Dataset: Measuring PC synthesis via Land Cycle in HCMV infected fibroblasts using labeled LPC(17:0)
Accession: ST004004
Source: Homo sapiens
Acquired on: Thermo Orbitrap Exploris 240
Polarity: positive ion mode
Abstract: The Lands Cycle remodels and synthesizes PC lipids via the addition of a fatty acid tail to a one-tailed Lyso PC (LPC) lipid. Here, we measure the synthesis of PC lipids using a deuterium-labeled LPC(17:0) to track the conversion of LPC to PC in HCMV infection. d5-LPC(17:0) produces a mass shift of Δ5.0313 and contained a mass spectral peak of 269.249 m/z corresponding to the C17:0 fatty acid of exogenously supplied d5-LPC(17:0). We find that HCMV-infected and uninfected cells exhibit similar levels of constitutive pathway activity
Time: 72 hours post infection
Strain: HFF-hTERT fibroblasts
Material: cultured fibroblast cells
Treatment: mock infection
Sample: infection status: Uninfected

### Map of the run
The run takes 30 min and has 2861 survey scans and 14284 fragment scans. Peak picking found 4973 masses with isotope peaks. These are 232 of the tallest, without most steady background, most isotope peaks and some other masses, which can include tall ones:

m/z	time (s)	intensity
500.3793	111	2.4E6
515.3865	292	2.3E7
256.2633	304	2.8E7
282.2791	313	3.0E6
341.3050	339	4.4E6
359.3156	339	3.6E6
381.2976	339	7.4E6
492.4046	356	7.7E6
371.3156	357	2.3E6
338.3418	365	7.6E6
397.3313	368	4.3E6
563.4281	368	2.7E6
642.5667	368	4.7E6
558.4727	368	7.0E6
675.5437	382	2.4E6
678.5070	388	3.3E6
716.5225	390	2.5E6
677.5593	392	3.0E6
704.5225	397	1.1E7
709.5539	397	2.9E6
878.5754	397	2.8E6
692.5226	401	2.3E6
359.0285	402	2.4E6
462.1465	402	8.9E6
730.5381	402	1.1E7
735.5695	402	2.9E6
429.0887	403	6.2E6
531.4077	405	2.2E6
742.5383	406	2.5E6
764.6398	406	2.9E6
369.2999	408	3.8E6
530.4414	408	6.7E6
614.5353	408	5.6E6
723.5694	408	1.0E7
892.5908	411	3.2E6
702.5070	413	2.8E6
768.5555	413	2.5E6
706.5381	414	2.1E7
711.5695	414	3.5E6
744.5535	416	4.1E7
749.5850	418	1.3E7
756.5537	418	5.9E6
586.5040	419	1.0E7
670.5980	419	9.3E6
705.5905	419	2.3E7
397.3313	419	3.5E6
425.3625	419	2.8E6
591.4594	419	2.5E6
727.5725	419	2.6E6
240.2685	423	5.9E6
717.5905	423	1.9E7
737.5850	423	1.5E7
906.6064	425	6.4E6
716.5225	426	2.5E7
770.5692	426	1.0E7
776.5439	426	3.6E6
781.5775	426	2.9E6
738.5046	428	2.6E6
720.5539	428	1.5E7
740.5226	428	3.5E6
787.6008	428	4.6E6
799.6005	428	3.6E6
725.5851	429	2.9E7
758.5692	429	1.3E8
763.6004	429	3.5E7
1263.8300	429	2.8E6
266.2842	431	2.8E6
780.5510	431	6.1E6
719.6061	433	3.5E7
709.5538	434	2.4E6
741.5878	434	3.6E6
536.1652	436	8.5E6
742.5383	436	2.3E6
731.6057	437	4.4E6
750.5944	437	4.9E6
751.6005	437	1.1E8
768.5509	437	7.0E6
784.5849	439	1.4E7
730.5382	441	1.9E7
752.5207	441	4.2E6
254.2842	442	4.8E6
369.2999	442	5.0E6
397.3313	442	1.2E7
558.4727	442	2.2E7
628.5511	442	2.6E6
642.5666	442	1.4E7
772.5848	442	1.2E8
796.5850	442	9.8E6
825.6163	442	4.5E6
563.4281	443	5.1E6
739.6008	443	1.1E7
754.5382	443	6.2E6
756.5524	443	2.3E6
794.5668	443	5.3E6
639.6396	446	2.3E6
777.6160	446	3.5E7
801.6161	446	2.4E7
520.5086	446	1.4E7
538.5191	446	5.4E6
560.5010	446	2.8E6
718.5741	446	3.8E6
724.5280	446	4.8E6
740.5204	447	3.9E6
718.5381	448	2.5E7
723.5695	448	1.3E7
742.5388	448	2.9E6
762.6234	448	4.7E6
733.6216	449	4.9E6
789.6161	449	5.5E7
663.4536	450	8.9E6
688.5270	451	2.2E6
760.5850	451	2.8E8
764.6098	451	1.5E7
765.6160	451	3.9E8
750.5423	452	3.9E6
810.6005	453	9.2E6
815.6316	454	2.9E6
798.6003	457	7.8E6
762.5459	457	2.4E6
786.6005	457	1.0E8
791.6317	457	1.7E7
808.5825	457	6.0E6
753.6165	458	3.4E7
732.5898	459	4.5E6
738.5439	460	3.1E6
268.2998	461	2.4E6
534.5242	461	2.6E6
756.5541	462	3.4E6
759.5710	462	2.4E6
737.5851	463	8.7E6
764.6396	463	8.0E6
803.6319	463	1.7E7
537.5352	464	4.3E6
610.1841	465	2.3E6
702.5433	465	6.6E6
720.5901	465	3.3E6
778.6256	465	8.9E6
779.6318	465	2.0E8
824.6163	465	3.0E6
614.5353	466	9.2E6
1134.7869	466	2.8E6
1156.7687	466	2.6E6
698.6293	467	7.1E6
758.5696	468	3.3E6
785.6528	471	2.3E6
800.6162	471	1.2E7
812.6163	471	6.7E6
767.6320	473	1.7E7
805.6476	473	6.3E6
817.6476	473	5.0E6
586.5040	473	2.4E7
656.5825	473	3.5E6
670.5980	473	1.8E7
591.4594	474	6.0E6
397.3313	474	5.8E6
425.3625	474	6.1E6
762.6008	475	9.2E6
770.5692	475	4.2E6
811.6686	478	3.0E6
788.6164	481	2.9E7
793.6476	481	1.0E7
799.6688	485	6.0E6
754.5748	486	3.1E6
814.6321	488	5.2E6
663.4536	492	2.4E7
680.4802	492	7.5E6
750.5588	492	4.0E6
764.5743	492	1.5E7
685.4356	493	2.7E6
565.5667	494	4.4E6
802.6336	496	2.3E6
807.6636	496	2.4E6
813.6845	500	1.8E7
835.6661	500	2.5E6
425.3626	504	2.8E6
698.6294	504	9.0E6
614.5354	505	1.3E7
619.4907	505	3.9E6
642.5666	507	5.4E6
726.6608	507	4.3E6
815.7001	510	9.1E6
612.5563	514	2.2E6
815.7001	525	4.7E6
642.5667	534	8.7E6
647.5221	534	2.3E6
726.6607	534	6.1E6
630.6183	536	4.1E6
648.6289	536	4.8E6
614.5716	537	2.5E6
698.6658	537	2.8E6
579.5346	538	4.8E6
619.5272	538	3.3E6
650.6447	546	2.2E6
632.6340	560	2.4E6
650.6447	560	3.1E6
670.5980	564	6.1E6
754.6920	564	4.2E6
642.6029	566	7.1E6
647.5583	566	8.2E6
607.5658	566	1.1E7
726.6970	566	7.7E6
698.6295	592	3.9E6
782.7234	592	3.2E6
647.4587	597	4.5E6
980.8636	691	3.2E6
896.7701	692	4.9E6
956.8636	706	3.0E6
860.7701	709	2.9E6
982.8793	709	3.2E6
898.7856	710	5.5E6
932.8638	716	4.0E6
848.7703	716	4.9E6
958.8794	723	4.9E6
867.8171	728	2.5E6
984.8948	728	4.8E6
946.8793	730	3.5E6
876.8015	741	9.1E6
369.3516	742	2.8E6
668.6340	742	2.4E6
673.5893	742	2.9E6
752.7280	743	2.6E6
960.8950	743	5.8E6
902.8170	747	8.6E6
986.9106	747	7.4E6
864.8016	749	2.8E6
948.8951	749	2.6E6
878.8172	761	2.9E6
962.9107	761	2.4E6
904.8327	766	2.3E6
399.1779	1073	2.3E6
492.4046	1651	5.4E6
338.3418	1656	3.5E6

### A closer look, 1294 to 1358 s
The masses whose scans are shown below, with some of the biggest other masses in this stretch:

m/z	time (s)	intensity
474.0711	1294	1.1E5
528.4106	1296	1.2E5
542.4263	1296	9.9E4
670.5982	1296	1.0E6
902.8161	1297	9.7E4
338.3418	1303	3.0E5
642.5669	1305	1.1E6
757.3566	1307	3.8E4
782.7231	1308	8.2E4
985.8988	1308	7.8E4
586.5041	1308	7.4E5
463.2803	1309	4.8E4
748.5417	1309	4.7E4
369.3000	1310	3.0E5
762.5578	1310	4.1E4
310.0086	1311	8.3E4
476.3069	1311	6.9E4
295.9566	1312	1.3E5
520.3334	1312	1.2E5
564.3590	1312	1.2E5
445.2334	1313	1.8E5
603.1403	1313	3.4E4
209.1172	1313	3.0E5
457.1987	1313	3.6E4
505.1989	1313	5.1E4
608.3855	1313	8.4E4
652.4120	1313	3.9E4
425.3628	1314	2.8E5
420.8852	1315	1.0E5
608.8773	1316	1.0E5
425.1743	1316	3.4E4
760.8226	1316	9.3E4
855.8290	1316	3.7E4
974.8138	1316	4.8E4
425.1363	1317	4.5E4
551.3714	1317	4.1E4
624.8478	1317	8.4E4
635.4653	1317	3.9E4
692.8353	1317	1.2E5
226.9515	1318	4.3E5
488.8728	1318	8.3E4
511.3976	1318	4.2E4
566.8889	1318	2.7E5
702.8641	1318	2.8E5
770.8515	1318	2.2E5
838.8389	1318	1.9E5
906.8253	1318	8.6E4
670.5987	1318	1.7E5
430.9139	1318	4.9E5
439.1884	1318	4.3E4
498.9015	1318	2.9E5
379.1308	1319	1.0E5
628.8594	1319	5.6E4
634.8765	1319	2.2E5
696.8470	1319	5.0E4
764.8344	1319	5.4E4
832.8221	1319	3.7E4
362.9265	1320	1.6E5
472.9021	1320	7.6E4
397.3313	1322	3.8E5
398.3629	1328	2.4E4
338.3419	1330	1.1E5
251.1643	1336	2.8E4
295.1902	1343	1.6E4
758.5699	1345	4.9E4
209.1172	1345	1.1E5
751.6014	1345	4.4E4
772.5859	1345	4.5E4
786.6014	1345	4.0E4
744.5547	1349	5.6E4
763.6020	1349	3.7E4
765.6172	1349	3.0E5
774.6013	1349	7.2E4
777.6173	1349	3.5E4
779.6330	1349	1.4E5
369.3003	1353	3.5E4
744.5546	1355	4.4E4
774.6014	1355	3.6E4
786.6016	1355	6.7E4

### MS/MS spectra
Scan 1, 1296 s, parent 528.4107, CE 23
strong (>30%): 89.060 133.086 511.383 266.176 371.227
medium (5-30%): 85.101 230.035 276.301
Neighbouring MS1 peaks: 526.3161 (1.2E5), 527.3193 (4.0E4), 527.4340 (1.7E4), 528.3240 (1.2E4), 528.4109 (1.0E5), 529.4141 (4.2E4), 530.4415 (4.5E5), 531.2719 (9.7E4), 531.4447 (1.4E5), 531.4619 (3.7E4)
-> Ion formula C26H58NO9+; adduct and structure open. (p = 0.98). Likely class: Organooxygen compounds.
Peaks: 85.101 C6H13+; 89.060 C4H9O2+; 133.086 C6H13O3+; 266.176 C15H24NO3+; 371.227 C16H35O9+; 511.383 C26H55O9+ (loss of NH3)

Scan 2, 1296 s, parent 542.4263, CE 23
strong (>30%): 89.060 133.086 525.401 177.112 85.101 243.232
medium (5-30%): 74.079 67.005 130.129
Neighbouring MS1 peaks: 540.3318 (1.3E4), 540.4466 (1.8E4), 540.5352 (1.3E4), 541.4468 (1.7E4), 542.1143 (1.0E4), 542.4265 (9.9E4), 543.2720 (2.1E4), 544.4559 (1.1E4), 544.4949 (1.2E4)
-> Ion formula C27H60NO9+; adduct and structure open. (p = 1.00). Likely class: Organooxygen compounds.
Peaks: 85.101 C6H13+; 89.060 C4H9O2+; 133.086 C6H13O3+; 177.112 C8H17O4+; 243.232 C15H31O2+; 525.401 C27H57O9+ (loss of NH3)

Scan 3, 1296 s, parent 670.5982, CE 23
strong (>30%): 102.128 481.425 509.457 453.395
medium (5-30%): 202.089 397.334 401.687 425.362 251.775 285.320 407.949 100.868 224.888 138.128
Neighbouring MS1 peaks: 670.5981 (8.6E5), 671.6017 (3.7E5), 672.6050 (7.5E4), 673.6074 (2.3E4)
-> Ion formula C40H80NO6+; adduct and structure open. (p = 0.99). Likely class: Glycerolipids.
Peaks: 425.362 C26H49O4+; 453.395 C28H53O4+; 481.425 C30H57O4+; 509.457 C32H61O4+

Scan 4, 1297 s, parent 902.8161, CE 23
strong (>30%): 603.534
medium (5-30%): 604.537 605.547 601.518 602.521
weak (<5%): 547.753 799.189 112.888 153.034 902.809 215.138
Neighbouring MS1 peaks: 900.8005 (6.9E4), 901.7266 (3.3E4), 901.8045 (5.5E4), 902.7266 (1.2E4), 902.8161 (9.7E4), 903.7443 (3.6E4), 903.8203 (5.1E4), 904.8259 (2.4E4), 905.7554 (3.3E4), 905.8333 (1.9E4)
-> Lipid: TG 54:3 (C57H104O6, [M+NH4]+).
Peaks: 601.518 C39H69O4+; 603.534 C39H71O4+; 902.809 C57H108NO6+ precursor

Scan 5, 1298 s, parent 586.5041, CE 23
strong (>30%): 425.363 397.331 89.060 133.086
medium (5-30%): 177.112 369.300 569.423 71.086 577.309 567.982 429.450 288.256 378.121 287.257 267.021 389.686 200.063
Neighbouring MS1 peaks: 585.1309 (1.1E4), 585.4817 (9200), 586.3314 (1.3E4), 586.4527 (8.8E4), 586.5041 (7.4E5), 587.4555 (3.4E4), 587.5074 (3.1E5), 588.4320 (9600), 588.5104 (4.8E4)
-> Tentative composition C34H68NO6+.
Peaks: 71.086 C5H11+; 287.257 C17H35O3+; 369.300 C22H41O4+; 397.331 C24H45O4+; 425.363 C26H49O4+

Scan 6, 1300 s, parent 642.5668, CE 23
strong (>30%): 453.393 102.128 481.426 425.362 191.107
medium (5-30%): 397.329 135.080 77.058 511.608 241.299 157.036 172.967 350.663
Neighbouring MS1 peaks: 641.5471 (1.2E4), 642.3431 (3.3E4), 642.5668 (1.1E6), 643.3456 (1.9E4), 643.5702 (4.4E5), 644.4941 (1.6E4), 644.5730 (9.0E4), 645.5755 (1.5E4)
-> Ion formula C38H76NO6+; adduct and structure open. (p = 1.00). Likely class: Glycerolipids.
Peaks: 135.080 C9H11O+; 157.036 C6H7NO4+•; 191.107 C12H15O2+; 425.362 C26H49O4+; 453.393 C28H53O4+; 481.426 C30H57O4+

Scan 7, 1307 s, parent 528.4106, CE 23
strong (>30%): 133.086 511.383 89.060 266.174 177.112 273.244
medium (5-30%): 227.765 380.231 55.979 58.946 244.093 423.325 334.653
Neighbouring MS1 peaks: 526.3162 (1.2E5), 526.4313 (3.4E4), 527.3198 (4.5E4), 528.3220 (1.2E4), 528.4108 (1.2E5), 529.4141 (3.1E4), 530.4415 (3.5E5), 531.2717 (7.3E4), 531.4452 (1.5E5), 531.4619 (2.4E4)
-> Ion formula C26H58NO9+; adduct and structure open. (p = 0.98). Likely class: Organooxygen compounds.
Peaks: 89.060 C4H9O2+; 133.086 C6H13O3+; 177.112 C8H17O4+; 266.174 C15H24NO3+; 511.383 C26H55O9+ (loss of NH3)

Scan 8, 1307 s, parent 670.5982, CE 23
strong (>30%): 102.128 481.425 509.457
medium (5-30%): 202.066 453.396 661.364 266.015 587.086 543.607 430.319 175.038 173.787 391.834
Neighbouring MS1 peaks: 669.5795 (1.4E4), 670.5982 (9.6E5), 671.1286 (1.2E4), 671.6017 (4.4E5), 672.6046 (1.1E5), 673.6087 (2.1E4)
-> Ion formula C40H80NO6+; adduct and structure open. (p = 0.99). Likely class: Glycerolipids.
Peaks: 481.425 C30H57O4+; 509.457 C32H61O4+

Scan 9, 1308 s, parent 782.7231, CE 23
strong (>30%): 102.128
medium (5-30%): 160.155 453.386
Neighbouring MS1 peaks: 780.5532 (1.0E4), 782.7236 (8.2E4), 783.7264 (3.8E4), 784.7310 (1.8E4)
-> Ion formula C48H96NO6+; adduct and structure open. (p = 0.94) Likely class: Glycerolipids.

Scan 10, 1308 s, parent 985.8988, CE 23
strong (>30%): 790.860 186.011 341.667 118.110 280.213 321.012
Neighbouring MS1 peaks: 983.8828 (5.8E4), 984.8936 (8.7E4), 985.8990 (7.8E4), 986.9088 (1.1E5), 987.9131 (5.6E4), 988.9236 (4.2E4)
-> Tentative composition C63H118NO6+. The selected precursor is its M+1 isotope peak.

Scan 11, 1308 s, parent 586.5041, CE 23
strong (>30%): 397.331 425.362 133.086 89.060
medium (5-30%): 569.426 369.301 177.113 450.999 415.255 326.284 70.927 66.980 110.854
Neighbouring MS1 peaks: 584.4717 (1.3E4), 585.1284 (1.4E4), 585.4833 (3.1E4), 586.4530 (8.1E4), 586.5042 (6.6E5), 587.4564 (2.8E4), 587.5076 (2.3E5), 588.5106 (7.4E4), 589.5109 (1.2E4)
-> Tentative composition C34H68NO6+.
Peaks: 397.331 C24H45O4+; 425.362 C26H49O4+

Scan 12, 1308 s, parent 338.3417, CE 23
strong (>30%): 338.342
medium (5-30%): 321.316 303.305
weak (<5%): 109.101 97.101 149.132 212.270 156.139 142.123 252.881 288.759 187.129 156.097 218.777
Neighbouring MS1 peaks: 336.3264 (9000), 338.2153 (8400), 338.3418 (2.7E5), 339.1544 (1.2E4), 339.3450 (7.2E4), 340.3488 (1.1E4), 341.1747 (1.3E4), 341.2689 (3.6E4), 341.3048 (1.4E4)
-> Ion C22H44NO+, likely [M+H]+ of C22H43NO; structure open. (p = 0.78).
Peaks: 97.101 C7H13+; 109.101 C8H13+; 142.123 C8H16NO+; 149.132 C11H17+; 156.139 C9H18NO+; 303.305 C22H39+ (loss of H2O + NH3); 321.316 C22H41O+ (loss of NH3); 338.342 C22H44NO+ precursor

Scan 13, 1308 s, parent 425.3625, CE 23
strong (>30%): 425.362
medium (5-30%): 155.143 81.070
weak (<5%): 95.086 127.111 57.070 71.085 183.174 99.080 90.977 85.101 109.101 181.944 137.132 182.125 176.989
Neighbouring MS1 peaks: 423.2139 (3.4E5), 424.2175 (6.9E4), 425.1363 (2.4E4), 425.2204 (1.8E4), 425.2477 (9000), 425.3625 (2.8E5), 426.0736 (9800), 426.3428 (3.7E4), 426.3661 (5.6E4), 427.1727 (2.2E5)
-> Ion formula C26H49O4+; adduct and structure open. May be an in-source fragment. (p = 1.00).
Peaks: 57.070 C4H9+; 71.085 C5H11+; 81.070 C6H9+; 85.101 C6H13+; 95.086 C7H11+; 99.080 C6H11O+; 109.101 C8H13+; 127.111 C8H15O+; 137.132 C10H17+; 155.143 C10H19O+; 183.174 C12H23O+; 425.362 C26H49O4+ precursor

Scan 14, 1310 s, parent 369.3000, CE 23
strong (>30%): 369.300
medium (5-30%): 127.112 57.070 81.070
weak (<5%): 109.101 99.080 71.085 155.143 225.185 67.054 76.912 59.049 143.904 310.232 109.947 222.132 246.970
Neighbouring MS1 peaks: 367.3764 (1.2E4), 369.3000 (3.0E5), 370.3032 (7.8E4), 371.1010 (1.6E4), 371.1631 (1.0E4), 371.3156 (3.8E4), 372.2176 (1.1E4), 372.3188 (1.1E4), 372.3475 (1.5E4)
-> Ion formula C22H41O4+; adduct and structure open. (p = 1.00). Likely class: Fatty Acyls. May be an in-source fragment.
Peaks: 57.070 C4H9+; 67.054 C5H7+; 71.085 C5H11+; 81.070 C6H9+; 99.080 C6H11O+; 109.101 C8H13+; 127.112 C8H15O+; 155.143 C10H19O+; 225.185 C14H25O2+; 369.300 C22H41O4+ precursor

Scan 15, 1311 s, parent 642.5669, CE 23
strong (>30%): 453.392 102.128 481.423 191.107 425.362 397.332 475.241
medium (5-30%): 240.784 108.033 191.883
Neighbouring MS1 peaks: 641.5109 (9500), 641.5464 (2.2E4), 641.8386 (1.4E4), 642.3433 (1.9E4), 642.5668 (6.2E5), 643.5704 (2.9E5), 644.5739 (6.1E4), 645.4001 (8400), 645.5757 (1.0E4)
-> Ion formula C38H76NO6+; adduct and structure open. (p = 1.00). Likely class: Glycerolipids.
Peaks: 191.107 C12H15O2+; 397.332 C24H45O4+; 425.362 C26H49O4+; 453.392 C28H53O4+

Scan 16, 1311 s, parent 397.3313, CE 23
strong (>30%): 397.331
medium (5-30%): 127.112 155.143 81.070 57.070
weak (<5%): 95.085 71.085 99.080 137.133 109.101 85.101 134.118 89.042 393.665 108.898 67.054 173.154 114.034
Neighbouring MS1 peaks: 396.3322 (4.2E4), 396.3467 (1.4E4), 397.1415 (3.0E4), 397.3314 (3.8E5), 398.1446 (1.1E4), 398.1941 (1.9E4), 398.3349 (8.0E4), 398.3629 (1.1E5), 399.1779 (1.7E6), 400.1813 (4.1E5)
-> Ion formula C24H45O4+; adduct and structure open. (p = 0.99). Likely class: Fatty Acyls. May be an in-source fragment.
Peaks: 57.070 C4H9+; 67.054 C5H7+; 71.085 C5H11+; 81.070 C6H9+; 85.101 C6H13+; 95.085 C7H11+; 99.080 C6H11O+; 109.101 C8H13+; 127.112 C8H15O+; 137.133 C10H17+; 155.143 C10H19O+; 173.154 C10H21O2+; 397.331 C24H45O4+ precursor

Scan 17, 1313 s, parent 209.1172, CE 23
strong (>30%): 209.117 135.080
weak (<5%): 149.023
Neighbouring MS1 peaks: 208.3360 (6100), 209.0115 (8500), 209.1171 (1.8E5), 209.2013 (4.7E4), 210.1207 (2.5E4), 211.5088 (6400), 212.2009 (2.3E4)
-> Ion formula C12H17O3+; adduct and structure open. (p = 0.96).
Peaks: 135.080 C9H11O+ (loss of C3H6O2); 209.117 C12H17O3+ precursor

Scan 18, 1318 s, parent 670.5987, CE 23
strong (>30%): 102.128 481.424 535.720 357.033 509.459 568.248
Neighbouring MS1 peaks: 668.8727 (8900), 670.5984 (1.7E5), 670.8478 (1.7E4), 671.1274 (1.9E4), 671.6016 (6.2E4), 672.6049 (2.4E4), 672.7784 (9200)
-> Ion formula C40H80NO6+; adduct and structure open. (p = 0.99). Likely class: Glycerolipids.
Peaks: 481.424 C30H57O4+

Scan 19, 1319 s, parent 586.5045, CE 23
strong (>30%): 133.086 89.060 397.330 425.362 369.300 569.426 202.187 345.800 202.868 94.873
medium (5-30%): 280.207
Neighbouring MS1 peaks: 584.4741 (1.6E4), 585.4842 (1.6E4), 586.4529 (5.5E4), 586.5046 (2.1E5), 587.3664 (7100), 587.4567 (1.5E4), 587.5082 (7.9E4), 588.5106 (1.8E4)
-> Tentative composition C34H68NO6+.
Peaks: 369.300 C22H41O4+; 397.330 C24H45O4+; 425.362 C26H49O4+

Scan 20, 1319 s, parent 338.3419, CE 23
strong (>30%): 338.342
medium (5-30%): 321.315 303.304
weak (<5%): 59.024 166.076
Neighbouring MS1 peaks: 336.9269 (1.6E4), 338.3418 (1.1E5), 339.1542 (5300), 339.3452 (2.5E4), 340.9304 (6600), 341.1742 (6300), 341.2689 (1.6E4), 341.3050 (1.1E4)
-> Ion formula C22H44NO+; adduct and structure open. (p = 1.00).
Peaks: 303.304 C22H39+ (loss of H2O + NH3); 321.315 C22H41O+ (loss of NH3); 338.342 C22H44NO+ precursor

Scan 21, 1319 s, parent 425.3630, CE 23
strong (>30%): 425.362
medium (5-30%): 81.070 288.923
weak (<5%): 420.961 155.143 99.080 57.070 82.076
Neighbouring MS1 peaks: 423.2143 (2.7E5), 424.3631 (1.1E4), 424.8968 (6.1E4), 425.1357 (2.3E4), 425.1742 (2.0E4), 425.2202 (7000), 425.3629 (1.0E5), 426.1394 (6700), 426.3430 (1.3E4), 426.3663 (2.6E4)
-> Ion formula C26H49O4+; adduct and structure open. May be an in-source fragment. (p = 0.97).
Peaks: 57.070 C4H9+; 81.070 C6H9+; 99.080 C6H11O+; 155.143 C10H19O+; 425.362 C26H49O4+ precursor

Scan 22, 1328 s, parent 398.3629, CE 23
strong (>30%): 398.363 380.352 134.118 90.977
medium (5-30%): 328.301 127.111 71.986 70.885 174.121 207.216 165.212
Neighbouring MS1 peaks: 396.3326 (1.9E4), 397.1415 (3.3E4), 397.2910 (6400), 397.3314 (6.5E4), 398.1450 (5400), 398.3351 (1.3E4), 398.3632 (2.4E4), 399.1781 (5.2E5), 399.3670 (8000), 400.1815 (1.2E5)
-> Ion formula C24H48NO3+; adduct and structure open. (p = 0.93).
Peaks: 127.111 C8H15O+; 134.118 C6H16NO2+; 380.352 C24H46NO2+ (loss of H2O); 398.363 C24H48NO3+ precursor

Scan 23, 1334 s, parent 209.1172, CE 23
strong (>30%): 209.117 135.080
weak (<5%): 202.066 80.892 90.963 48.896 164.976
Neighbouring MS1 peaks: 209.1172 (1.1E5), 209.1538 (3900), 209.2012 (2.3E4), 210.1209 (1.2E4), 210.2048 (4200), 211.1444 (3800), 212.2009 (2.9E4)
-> Ion formula C12H17O3+; adduct and structure open. (p = 0.96).
Peaks: 135.080 C9H11O+ (loss of C3H6O2); 209.117 C12H17O3+ precursor

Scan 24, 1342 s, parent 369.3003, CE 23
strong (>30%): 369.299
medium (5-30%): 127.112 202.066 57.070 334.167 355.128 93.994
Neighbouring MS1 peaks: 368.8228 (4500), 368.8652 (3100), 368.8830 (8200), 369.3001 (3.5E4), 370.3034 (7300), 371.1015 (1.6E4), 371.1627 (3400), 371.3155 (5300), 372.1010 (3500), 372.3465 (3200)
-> Tentative composition C22H41O4+.

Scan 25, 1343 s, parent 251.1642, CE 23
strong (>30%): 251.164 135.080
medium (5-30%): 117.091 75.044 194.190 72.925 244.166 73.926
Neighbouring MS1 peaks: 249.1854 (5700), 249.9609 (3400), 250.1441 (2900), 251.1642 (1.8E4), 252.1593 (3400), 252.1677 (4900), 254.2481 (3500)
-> Ion formula C15H23O3+; adduct and structure open. (p = 1.00).
Peaks: 75.044 C3H7O2+; 117.091 C6H13O2+; 135.080 C9H11O+; 251.164 C15H23O3+ precursor

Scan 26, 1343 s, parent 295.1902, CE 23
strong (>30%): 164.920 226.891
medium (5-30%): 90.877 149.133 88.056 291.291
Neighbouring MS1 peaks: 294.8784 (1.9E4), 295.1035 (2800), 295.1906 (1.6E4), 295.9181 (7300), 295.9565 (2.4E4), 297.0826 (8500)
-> Tentative composition C17H27O4+. Another ion of the same compound would help confirm this. Much of the strong signal is not assigned to this ion. The spectrum may be mixed.

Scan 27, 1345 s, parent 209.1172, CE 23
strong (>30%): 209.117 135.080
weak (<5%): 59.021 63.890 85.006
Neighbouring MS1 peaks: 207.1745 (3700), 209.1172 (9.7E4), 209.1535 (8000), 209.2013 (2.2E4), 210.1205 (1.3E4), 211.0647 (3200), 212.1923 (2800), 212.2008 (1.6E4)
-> Ion formula C12H17O3+; adduct and structure open. (p = 0.98).
Peaks: 135.080 C9H11O+ (loss of C3H6O2); 209.117 C12H17O3+ precursor

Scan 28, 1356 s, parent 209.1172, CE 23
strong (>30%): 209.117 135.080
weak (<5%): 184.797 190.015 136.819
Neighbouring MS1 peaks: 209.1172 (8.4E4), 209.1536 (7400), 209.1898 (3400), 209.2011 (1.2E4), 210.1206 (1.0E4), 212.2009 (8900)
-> Ion formula C12H17O3+; adduct and structure open. (p = 0.98).
Peaks: 135.080 C9H11O+ (loss of C3H6O2); 209.117 C12H17O3+ precursor

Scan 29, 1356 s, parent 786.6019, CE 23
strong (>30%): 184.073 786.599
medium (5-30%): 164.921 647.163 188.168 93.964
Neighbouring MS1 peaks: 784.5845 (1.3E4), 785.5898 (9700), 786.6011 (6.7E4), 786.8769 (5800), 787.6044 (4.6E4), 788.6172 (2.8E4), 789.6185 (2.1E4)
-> phosphatidylcholine; PC 36:2; C44H84NO8P; [M+H]+.
Peaks: 184.073 C5H15NO4P+; 786.599 C44H85NO8P+ precursor

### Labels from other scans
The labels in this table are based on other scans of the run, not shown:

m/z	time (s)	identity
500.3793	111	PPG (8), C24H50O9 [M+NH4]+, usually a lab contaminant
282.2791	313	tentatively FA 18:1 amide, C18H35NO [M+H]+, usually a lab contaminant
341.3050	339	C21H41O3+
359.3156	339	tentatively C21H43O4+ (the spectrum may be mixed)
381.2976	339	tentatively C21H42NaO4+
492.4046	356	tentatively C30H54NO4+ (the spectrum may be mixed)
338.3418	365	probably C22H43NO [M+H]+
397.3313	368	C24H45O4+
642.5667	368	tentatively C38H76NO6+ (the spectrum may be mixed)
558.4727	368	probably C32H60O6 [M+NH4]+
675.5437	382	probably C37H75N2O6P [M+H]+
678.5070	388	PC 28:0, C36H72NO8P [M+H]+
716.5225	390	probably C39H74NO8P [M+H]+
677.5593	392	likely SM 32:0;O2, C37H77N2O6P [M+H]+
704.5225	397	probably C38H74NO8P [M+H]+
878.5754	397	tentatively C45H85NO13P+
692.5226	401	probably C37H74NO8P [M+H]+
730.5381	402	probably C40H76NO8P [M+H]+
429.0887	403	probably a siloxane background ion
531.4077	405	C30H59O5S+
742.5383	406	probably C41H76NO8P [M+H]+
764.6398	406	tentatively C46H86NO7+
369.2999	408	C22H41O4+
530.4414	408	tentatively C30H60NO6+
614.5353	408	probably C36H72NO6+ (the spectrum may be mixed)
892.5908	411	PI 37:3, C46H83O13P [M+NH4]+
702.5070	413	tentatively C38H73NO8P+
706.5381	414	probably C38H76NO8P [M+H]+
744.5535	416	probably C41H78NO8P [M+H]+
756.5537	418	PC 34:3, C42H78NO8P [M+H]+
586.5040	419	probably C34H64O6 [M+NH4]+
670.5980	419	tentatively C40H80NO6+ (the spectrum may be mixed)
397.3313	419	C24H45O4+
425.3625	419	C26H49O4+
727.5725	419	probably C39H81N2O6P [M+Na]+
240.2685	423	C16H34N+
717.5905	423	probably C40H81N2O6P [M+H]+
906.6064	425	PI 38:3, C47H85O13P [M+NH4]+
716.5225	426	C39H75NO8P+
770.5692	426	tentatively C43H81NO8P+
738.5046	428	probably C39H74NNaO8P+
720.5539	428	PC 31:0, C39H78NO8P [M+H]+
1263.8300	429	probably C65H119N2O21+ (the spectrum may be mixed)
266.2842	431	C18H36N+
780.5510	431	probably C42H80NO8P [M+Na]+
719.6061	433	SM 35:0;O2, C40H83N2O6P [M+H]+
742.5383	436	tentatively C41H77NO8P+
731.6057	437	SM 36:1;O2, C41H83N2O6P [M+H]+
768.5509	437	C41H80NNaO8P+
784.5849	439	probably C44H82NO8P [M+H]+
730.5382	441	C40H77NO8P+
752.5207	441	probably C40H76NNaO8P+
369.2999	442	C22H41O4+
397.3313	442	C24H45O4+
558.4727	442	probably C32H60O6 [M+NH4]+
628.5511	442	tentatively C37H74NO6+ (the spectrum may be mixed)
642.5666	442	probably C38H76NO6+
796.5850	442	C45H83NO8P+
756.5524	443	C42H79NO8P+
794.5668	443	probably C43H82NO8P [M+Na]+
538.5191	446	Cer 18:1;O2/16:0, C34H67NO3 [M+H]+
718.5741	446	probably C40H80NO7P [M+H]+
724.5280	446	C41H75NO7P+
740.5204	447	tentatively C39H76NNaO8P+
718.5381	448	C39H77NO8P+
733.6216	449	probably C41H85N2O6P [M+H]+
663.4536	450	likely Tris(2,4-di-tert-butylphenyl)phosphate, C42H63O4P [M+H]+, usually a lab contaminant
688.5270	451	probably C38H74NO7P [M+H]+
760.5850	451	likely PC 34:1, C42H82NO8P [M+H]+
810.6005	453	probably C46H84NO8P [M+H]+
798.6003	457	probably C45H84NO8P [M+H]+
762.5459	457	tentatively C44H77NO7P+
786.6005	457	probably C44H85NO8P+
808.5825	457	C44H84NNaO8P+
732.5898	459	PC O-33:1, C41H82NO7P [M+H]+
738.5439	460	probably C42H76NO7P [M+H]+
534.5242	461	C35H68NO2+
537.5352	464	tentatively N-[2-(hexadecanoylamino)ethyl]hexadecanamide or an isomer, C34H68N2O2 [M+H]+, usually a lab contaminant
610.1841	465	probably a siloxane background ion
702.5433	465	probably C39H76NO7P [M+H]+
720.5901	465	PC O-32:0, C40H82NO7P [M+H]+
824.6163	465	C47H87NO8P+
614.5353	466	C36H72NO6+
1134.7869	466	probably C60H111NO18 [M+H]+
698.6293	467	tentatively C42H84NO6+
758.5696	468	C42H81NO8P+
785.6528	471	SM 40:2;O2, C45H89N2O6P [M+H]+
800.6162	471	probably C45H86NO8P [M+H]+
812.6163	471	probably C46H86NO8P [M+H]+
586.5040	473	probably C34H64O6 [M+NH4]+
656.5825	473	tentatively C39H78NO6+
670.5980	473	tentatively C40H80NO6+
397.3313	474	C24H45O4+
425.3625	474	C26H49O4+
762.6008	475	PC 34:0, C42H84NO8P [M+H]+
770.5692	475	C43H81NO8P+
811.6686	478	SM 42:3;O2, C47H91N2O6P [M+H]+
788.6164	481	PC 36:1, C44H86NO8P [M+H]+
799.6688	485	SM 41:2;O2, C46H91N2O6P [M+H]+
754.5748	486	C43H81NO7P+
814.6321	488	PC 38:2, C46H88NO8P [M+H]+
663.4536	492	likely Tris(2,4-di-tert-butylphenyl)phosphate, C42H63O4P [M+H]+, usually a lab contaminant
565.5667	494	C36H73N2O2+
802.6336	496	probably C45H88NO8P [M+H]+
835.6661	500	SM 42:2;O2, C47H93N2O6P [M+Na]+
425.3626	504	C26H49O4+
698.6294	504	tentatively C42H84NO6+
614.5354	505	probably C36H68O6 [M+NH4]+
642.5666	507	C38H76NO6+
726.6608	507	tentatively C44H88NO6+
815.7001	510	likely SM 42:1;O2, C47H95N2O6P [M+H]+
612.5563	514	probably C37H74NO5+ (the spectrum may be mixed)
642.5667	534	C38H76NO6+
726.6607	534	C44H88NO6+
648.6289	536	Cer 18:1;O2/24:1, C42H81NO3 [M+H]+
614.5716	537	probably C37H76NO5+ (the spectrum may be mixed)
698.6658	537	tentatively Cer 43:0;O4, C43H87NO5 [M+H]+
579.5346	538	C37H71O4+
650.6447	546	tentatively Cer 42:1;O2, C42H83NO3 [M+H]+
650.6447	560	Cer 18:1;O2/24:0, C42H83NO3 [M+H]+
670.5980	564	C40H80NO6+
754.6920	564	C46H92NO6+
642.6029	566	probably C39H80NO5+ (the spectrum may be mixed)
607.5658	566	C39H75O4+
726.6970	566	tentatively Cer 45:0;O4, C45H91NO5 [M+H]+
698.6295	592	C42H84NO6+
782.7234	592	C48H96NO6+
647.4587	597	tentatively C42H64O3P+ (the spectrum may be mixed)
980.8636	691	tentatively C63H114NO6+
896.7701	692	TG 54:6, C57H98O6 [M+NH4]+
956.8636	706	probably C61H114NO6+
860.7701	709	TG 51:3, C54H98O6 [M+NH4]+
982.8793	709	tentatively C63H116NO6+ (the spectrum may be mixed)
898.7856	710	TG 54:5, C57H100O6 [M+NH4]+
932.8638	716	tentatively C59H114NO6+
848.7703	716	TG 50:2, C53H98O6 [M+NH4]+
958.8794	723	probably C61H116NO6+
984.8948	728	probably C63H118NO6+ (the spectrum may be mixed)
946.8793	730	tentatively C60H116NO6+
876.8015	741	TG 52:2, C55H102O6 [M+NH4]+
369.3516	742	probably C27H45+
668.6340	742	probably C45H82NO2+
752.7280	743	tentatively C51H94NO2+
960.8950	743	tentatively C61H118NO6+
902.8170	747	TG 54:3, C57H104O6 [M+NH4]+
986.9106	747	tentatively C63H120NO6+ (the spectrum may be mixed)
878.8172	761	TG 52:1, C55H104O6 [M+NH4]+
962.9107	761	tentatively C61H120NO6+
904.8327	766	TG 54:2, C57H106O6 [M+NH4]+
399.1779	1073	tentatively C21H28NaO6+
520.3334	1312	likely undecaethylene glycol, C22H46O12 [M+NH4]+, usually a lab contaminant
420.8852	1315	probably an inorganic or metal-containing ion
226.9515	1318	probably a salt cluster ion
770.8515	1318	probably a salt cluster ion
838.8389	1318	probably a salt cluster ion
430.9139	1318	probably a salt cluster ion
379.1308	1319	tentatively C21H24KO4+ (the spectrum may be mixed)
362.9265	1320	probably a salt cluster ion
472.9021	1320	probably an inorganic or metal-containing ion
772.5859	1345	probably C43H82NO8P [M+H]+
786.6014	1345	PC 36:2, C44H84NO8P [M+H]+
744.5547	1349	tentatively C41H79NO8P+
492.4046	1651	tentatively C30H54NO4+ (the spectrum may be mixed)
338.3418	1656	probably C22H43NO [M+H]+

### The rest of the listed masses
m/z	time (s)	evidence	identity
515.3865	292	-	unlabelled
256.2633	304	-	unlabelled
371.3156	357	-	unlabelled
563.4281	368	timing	probably [M+Na]+ of the molecule that gives 558.4727 (C32H60O6)
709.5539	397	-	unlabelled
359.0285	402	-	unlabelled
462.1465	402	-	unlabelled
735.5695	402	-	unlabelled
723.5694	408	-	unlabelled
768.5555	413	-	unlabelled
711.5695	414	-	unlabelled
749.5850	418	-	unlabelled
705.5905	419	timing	probably [M+H]+ of the molecule that gives 727.5725 (C39H81N2O6P)
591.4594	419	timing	probably [M+Na]+ of the molecule that gives 586.5040 (C34H64O6)
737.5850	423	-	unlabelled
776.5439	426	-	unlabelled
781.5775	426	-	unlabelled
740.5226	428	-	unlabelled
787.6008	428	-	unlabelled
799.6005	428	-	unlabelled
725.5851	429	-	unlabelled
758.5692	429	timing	probably [M+H]+ of the molecule that gives 780.5510 (C42H80NO8P)
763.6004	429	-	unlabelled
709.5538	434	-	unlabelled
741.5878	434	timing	probably [M+Na]+ of the molecule that gives 719.6061 (SM 35:0;O2)
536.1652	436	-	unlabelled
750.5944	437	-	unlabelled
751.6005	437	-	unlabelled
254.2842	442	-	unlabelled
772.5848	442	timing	probably [M+H]+ of the molecule that gives 794.5668 (C43H82NO8P)
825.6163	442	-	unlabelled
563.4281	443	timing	probably [M+Na]+ of the molecule that gives 558.4727 (C32H60O6)
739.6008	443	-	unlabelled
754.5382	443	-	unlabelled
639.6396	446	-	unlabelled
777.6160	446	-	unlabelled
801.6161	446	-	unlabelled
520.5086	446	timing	probably [M+H-H2O]+ of the molecule that gives 538.5191 (Cer 18:1;O2/16:0)
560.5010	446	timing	probably [M+Na]+ of the molecule that gives 538.5191 (Cer 18:1;O2/16:0)
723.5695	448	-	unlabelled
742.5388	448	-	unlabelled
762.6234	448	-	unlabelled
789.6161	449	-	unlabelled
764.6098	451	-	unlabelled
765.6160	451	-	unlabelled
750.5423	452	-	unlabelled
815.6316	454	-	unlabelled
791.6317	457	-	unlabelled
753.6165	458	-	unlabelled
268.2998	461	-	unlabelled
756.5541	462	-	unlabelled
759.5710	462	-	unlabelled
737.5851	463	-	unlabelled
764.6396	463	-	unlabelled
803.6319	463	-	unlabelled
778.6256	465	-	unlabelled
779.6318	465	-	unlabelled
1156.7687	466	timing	probably [M+Na]+ of the molecule that gives 1134.7869 (C60H111NO18)
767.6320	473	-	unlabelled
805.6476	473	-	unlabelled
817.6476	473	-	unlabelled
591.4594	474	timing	probably [M+Na]+ of the molecule that gives 586.5040 (C34H64O6)
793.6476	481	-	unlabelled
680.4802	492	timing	probably [M+NH4]+ of the molecule that gives 663.4536 (likely Tris(2,4-di-tert-butylphenyl)phosphate), usually a lab contaminant
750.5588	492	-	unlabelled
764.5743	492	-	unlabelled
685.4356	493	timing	probably [M+Na]+ of the molecule that gives 663.4536 (likely Tris(2,4-di-tert-butylphenyl)phosphate), usually a lab contaminant
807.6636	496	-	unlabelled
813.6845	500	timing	probably [M+H]+ of the molecule that gives 835.6661 (SM 42:2;O2)
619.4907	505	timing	probably [M+Na]+ of the molecule that gives 614.5354 (C36H68O6)
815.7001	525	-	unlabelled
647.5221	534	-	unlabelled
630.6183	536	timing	probably [M+H-H2O]+ of the molecule that gives 648.6289 (Cer 18:1;O2/24:1)
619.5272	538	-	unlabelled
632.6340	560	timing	probably [M+H-H2O]+ of the molecule that gives 650.6447 (Cer 18:1;O2/24:0)
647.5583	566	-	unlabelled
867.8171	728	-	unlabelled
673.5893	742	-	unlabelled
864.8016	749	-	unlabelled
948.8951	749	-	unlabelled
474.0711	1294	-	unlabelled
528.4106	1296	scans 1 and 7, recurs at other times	C26H58NO9+ (perhaps background, or a peak's tail)
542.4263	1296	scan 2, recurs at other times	C27H60NO9+ (perhaps background, or a peak's tail)
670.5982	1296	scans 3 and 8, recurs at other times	C40H80NO6+ (perhaps background, or a peak's tail)
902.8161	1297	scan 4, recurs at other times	TG 54:3, C57H104O6 [M+NH4]+ (perhaps background, or a peak's tail)
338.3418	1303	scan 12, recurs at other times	probably C22H43NO [M+H]+ (perhaps background, or a peak's tail)
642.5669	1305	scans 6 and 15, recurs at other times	C38H76NO6+ (perhaps background, or a peak's tail)
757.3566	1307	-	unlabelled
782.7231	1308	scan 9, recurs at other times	C48H96NO6+ (perhaps background, or a peak's tail)
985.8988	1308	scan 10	perhaps an isotope peak of C63H118NO6+
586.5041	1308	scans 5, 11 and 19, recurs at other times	tentatively C34H68NO6+ (perhaps background, or a peak's tail)
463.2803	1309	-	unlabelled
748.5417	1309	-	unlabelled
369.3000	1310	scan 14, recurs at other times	C22H41O4+ (perhaps background, or a peak's tail)
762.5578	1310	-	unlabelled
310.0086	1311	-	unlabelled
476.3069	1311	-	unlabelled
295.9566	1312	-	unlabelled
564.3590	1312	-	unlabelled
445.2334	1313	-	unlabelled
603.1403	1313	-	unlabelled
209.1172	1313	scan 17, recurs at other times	C12H17O3+ (perhaps background, or a peak's tail)
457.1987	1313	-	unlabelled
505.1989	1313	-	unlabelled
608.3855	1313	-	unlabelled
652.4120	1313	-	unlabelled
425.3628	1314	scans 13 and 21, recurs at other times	C26H49O4+ (perhaps background, or a peak's tail)
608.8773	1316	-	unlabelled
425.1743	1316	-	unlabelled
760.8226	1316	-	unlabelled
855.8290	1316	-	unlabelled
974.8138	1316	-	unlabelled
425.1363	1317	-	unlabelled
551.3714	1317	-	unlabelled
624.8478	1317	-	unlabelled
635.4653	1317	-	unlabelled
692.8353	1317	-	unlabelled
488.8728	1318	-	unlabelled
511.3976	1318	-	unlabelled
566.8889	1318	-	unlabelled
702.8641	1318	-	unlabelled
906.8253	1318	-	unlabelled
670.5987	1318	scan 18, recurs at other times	C40H80NO6+ (perhaps background, or a peak's tail)
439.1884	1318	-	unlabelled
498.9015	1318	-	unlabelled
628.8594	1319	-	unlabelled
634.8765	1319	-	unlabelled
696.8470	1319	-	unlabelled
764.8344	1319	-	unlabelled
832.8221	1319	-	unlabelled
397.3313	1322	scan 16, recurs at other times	C24H45O4+ (perhaps background, or a peak's tail)
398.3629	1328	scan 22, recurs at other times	C24H48NO3+ (perhaps background, or a peak's tail)
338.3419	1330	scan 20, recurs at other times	C22H44NO+ (perhaps background, or a peak's tail)
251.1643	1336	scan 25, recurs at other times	C15H23O3+ (perhaps background, or a peak's tail)
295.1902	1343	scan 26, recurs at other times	tentatively C17H27O4+ (the spectrum may be mixed) (perhaps background, or a peak's tail)
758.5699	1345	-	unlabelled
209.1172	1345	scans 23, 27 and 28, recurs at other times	C12H17O3+ (perhaps background, or a peak's tail)
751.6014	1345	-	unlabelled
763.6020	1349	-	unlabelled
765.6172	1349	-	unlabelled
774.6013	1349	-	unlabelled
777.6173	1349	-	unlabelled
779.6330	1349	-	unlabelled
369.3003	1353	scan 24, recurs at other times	tentatively C22H41O4+ (perhaps background, or a peak's tail)
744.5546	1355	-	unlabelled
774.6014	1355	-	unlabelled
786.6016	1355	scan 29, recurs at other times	PC 36:2, C44H84NO8P [M+H]+ (perhaps background, or a peak's tail)

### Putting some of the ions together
- At 368 s, 2 masses probably come from one molecule, C32H60O6: 558.4727 [M+NH4]+ and 563.4281 [M+Na]+.
- At 419 s, 2 masses probably come from one molecule, C34H64O6: 586.5040 [M+NH4]+ and 591.4594 [M+Na]+.
- At 419 s, 2 masses probably come from one molecule, C39H81N2O6P: 727.5725 [M+Na]+ and 705.5905 [M+H]+.
- At 431 s, 2 masses probably come from one molecule, C42H80NO8P: 780.5510 [M+Na]+ and 758.5692 [M+H]+.
- At 433 s, 2 masses probably come from one molecule, SM 35:0;O2 (C40H83N2O6P): 719.6061 [M+H]+ and 741.5878 [M+Na]+.
- At 442 s, 2 masses probably come from one molecule, C32H60O6: 558.4727 [M+NH4]+ and 563.4281 [M+Na]+.
- At 443 s, 2 masses probably come from one molecule, C43H82NO8P: 794.5668 [M+Na]+ and 772.5848 [M+H]+.
- At 446 s, 3 masses probably come from one molecule, Cer 18:1;O2/16:0 (C34H67NO3): 538.5191 [M+H]+, 560.5010 [M+Na]+ and 520.5086 [M+H-H2O]+.
- At 466 s, 2 masses probably come from one molecule, C60H111NO18: 1134.7869 [M+H]+ and 1156.7687 [M+Na]+.
- At 473 s, 2 masses probably come from one molecule, C34H64O6: 586.5040 [M+NH4]+ and 591.4594 [M+Na]+.
- At 492 s, 3 masses probably come from one molecule, likely Tris(2,4-di-tert-butylphenyl)phosphate (C42H63O4P), usually a lab contaminant: 663.4536 [M+H]+, 685.4356 [M+Na]+ and 680.4802 [M+NH4]+.
- At 500 s, 2 masses probably come from one molecule, SM 42:2;O2 (C47H93N2O6P): 835.6661 [M+Na]+ and 813.6845 [M+H]+.
- At 505 s, 2 masses probably come from one molecule, C36H68O6: 614.5354 [M+NH4]+ and 619.4907 [M+Na]+.
- At 536 s, 2 masses probably come from one molecule, Cer 18:1;O2/24:1 (C42H81NO3): 648.6289 [M+H]+ and 630.6183 [M+H-H2O]+.
- At 560 s, 2 masses probably come from one molecule, Cer 18:1;O2/24:0 (C42H83NO3): 650.6447 [M+H]+ and 632.6340 [M+H-H2O]+.